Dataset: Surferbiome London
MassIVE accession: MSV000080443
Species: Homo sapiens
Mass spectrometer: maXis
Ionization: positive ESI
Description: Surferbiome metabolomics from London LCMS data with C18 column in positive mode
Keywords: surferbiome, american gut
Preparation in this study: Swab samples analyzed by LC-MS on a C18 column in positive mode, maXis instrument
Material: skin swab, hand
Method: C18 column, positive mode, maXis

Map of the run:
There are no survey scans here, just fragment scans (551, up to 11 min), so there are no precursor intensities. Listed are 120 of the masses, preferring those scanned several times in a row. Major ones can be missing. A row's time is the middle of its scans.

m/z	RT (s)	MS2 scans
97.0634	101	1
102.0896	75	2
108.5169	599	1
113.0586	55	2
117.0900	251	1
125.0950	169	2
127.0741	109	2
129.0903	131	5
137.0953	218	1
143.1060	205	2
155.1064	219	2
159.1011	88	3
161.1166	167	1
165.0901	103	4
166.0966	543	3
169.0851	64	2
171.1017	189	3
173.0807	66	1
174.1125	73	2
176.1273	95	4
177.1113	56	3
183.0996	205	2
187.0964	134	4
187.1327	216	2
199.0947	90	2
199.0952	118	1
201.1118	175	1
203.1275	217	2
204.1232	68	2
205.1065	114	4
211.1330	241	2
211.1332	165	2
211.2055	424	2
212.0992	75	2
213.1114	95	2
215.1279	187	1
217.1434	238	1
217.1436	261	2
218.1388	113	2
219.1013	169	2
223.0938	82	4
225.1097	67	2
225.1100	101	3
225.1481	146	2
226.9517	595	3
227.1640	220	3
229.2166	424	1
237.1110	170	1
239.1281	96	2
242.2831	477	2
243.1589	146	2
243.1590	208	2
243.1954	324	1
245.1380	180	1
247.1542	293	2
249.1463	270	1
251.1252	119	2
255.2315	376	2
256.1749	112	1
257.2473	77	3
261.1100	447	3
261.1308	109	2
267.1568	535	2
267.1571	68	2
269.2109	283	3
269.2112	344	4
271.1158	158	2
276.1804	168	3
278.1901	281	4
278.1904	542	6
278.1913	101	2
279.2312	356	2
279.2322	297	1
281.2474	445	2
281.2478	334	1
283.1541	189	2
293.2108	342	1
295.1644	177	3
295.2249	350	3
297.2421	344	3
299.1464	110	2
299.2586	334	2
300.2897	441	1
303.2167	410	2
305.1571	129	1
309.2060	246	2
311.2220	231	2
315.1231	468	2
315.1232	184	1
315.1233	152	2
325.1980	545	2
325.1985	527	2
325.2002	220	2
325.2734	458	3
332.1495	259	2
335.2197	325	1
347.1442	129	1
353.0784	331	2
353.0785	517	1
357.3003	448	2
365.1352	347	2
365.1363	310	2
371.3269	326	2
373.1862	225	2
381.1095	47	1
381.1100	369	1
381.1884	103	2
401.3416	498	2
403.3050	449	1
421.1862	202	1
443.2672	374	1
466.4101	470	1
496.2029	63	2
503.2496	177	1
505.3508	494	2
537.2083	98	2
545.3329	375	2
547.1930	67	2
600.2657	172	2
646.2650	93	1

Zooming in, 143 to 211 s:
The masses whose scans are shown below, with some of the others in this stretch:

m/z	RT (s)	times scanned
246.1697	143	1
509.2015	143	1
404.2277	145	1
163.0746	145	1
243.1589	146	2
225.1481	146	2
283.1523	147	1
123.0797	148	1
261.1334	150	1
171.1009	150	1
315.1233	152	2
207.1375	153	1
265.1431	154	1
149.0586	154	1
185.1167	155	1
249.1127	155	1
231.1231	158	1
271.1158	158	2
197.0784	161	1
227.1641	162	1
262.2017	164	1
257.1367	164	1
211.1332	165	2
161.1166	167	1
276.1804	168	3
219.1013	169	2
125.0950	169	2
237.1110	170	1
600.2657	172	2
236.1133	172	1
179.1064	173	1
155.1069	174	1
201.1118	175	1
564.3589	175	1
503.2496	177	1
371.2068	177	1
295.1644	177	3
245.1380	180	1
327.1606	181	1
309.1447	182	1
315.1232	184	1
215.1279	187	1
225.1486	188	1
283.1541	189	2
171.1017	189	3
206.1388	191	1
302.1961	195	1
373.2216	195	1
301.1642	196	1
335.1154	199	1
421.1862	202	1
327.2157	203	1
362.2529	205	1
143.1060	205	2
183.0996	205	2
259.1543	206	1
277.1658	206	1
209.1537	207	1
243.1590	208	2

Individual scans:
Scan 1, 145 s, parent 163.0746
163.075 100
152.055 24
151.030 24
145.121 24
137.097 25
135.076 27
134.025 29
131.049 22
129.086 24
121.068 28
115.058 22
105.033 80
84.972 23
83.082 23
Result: Ion formula probably C10H11O2+. A better scan would help confirm this. Much of the strong signal is not assigned to this ion.

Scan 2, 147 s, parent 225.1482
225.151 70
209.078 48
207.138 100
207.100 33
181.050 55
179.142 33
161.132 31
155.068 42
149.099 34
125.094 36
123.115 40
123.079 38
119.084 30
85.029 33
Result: Mass differences fit CH2O2 to 179.142, CH2O2 + H2O to 161.132. Fragments with one fitting formula: 161.132 C12H17+, 85.029 C4H5O2+.

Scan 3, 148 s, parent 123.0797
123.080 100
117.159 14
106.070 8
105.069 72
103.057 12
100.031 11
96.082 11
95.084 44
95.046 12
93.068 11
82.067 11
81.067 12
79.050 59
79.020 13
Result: Ion formula probably C8H11O+.

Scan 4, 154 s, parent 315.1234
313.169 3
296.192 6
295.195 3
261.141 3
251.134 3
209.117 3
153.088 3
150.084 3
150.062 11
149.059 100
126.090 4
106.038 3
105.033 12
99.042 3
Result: [M+H]+ of C18H18O5, probably Diethylene glycol dibenzoate, O=C(OCCOCCOC(=O)c1ccccc1)c1ccccc1. A better scan would help confirm this. (p = 0.83).
Annotated peaks: 149.059 C9H9O2+ (piece *CCOC(=O)c1ccccc1); 105.033 C7H5O+ benzoyl
Possible structures for C18H18O5 [M+H]+ (probability): Diethylene glycol dibenzoate, O=C(OCCOCCOC(=O)c1ccccc1)c1ccccc1 0.83; other 0.17

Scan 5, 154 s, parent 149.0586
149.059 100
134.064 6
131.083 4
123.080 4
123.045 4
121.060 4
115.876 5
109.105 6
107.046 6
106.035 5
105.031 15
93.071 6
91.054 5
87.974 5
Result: Fragments with one fitting formula: 91.054 C7H7+. Often a marker: 91.054 (benzyl or tropylium); isomers are possible.

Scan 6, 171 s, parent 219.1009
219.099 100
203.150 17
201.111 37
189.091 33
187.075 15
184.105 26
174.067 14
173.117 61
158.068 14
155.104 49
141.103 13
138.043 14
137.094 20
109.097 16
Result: Fragments with one fitting formula: 141.103 C7H13N2O+.

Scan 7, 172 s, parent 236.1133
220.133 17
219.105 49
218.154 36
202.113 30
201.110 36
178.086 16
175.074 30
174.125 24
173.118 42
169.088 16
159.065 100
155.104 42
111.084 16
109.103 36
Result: Ion formula probably C9H18NO6+. A better scan would help confirm this. Much of the strong signal is not assigned to this ion.

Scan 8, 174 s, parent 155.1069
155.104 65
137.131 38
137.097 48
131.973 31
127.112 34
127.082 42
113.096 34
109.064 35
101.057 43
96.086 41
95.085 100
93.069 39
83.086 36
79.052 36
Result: Mass differences fit CO to 127.112, C2H2O to 113.096, C2H6O to 109.064, C2H4O2 to 95.085. Fragments with one fitting formula: 127.112 C8H15O+, 113.096 C7H13O+, 95.085 C7H11+, 93.069 C7H9+, 83.086 C6H11+.

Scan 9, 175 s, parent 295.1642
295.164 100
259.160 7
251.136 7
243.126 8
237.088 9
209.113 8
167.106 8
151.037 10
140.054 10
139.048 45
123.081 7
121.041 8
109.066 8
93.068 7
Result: No annotation.

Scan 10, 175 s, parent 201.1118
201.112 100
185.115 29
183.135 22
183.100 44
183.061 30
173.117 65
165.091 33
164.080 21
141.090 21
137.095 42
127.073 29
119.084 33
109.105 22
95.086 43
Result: Ion formula C10H17O4+; adduct and structure open. Much of the strong signal is not assigned to this ion.

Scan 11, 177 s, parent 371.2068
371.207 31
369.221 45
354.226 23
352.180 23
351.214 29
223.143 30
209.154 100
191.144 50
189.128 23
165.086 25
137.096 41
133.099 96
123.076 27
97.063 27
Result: Ion formula probably C19H31O7+. Much of the strong signal is not assigned to this ion.

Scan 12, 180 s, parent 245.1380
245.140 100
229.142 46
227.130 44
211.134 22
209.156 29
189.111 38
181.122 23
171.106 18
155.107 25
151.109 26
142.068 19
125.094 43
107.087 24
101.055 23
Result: Mass differences fit CH2O2 + H2O to 181.122. Fragments with one fitting formula: 155.107 C9H15O2+.

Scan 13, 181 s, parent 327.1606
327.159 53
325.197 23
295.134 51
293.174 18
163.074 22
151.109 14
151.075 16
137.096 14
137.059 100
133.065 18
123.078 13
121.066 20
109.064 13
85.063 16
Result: Ion formula probably C20H23O4+.

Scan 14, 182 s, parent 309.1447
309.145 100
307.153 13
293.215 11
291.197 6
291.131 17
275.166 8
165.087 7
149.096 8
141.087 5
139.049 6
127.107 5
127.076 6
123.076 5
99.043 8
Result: Ion formula probably C15H21N2O5+. A better scan would help confirm this.

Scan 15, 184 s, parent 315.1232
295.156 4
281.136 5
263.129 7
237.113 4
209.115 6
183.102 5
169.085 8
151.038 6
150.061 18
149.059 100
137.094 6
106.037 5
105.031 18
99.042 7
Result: C18H19O5+; most likely C18H18O5 as [M+H]+. No structure assigned. (p = 0.80).
Annotated peaks: 183.102 C10H15O3+; 169.085 C9H13O3+; 151.038 C8H7O3+; 149.059 C9H9O2+
Possible structures for C18H18O5 [M+H]+ (probability): Diethylene glycol dibenzoate, O=C(OCCOCCOC(=O)c1ccccc1)c1ccccc1 0.31; other 0.69

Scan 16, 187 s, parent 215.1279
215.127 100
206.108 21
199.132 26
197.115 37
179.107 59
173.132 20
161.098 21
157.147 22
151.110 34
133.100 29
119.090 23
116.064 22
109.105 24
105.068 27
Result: Ion formula probably C11H19O4+. Much of the strong signal is not assigned to this ion.

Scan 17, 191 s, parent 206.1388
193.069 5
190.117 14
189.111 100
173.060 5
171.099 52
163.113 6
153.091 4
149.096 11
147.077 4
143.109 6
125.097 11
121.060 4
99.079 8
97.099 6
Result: Ion formula C9H20NO4+; adduct and structure open. A better scan would help confirm this. (p = 0.96).
Annotated peaks: 189.111 C9H17O4+; 153.091 C9H13O2+; 125.097 C8H13O+; 99.079 C6H11O+

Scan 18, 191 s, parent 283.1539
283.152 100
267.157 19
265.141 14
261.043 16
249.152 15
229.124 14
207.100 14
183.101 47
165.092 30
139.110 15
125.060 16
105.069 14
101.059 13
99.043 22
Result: C15H23O5+; most likely C15H22O5 as [M+H]+. No structure assigned.

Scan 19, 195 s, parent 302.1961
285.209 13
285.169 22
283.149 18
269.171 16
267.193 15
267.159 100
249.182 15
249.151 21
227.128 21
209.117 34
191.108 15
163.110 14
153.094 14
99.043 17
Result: Ion formula C15H28NO5+; adduct and structure open.

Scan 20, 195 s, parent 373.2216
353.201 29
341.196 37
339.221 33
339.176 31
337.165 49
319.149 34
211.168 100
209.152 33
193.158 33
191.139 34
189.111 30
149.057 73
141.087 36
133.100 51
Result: Ion formula C19H33O7+; adduct and structure open. A better scan would help confirm this. Much of the strong signal is not assigned to this ion.

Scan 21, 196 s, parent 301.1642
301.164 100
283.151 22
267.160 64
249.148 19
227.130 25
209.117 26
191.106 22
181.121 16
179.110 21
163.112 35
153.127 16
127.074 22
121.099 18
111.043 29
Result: Ion formula probably C15H25O6+. Another ion of the same compound would help confirm this.

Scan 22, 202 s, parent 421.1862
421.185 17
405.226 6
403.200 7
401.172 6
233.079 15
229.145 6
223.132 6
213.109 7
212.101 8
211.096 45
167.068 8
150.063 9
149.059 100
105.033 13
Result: Ion formula probably C22H29O8+. (p = 0.57).
Annotated peaks: 421.185 C22H29O8+ (precursor); 233.079 C13H13O4+; 223.132 C13H19O3+; 211.096 C11H15O4+; 149.059 C9H9O2+; 105.033 C7H5O+

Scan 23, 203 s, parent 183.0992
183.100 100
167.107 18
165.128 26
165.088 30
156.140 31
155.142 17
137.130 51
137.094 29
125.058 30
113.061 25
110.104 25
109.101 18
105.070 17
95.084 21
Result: Mass differences fit H2O to 165.088.

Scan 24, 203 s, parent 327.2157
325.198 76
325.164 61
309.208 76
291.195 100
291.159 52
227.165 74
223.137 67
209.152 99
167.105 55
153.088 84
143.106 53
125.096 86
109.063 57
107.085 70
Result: Ion formula probably C18H31O5+. A better scan would help confirm this.

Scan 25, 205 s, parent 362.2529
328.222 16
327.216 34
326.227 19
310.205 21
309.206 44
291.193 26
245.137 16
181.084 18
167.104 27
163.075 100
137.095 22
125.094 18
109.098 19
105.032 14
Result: Ion formula probably C18H36NO6+. Another ion of the same compound would help confirm this. (p = 0.53).
Annotated peaks: 327.216 C18H31O5+; 309.206 C18H29O4+; 291.193 C18H27O3+; 245.137 C12H21O5+; 163.075 C10H11O2+; 137.095 C9H13O+; 105.032 C7H5O+

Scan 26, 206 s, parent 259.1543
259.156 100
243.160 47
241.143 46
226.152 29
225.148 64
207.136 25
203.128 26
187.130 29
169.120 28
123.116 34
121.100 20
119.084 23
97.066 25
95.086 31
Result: Tentative formulas, best first: C13H23O5+, score 0.89. Top candidate: [M+H]+ of C13H22O5. If C13H23O5+: peaks explained: 241.143 C13H21O4+, 203.128 C10H19O4+, 123.116 C9H15+, 121.100 C9H13+, 95.086 C7H11+. Mass differences fit H2O to 241.143.

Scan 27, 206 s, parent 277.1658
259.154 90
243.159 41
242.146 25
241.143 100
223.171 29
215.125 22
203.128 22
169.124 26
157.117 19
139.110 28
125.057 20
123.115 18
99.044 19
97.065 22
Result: Tentative formulas, best first: C13H25O6+, score 0.67; C14H21N4O2+, score 0.33. Top candidate: [M+H]+ of C13H24O6. If C13H25O6+: peaks explained: 259.154 C13H23O5+, 241.143 C13H21O4+, 203.128 C10H19O4+, 123.115 C9H15+, 99.044 C5H7O2+, 97.065 C6H9O+. Mass differences fit H2O to 259.154, 2 H2O to 241.143.

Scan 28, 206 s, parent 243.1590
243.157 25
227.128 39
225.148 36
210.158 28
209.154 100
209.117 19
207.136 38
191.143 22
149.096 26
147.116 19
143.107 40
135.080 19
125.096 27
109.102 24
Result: Ion formula probably C13H23O4+.

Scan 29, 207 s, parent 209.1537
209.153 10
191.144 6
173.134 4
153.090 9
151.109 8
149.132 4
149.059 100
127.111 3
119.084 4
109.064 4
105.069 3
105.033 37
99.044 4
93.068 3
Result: Ion formula C13H21O2+; adduct and structure open. Much of the strong signal is not assigned to this ion.

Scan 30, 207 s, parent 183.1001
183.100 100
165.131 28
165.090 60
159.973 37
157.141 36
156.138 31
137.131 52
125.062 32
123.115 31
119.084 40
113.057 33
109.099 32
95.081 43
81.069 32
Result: Mass differences fit H2O to 165.090, CH2O2 + H2O to 119.084, C2H2O3 to 109.099. Fragments with one fitting formula: 123.115 C9H15+, 81.069 C6H9+.

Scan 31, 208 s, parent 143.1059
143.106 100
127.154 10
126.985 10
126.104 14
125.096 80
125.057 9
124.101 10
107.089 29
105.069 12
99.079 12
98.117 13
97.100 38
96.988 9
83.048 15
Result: Ion formula C8H15O2+; adduct and structure open. A better scan would help confirm this.

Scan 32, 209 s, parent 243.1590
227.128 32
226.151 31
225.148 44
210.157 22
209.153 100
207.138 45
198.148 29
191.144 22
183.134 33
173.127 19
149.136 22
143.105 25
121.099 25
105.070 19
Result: Ion formula probably C13H23O4+. Much of the strong signal is not assigned to this ion.

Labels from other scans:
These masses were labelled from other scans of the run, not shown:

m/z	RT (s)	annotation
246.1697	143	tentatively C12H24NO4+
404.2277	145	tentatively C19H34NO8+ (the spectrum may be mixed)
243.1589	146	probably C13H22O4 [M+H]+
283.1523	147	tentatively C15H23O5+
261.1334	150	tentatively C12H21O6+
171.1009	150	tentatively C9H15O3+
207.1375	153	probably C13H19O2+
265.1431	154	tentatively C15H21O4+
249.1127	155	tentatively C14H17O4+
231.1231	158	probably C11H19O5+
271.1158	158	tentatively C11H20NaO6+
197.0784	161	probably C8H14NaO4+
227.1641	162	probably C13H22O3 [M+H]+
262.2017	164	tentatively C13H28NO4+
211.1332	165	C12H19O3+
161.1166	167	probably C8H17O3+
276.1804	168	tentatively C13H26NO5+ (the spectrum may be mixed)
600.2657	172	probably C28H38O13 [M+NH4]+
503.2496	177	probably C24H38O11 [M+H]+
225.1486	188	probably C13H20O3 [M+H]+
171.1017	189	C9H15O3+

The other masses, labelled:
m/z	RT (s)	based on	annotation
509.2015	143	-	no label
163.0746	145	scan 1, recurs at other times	tentatively C10H11O2+ (the spectrum may be mixed) (perhaps background, or a peak's tail)
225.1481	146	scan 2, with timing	probably [M+H-H2O]+ of the molecule that gives 243.1589 (C13H22O4)
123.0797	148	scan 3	tentatively C8H11O+
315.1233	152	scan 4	likely Diethylene glycol dibenzoate, C18H18O5 [M+H]+, usually a lab contaminant
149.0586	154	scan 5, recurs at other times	no label (perhaps background, or a peak's tail)
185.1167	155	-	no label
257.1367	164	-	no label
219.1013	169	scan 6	no label
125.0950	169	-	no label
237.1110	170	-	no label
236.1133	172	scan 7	tentatively C9H18NO6+ (the spectrum may be mixed)
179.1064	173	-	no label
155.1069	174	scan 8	no label
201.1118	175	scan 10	probably C10H17O4+ (the spectrum may be mixed)
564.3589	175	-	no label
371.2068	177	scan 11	tentatively C19H31O7+ (the spectrum may be mixed)
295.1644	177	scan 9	no label
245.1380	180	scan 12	no label
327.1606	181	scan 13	tentatively C20H23O4+
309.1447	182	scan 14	tentatively C15H21N2O5+
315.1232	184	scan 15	probably C18H18O5 [M+H]+
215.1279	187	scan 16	tentatively C11H19O4+ (the spectrum may be mixed)
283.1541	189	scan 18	probably C15H22O5 [M+H]+
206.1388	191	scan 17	probably C9H20NO4+
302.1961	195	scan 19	probably C15H28NO5+
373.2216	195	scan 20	probably C19H33O7+ (the spectrum may be mixed)
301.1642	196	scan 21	tentatively C15H25O6+
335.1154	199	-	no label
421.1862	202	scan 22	tentatively C22H29O8+
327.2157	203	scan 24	tentatively C18H31O5+
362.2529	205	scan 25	tentatively C18H36NO6+
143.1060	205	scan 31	probably C8H15O2+
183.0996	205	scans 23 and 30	no label
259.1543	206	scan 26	no label
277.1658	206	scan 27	no label
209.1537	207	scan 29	probably C13H21O2+ (the spectrum may be mixed)
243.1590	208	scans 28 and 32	tentatively C13H23O4+

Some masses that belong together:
- At 146 s, 2 masses probably come from one molecule, C13H22O4: 243.1589 [M+H]+ and 225.1481 [M+H-H2O]+.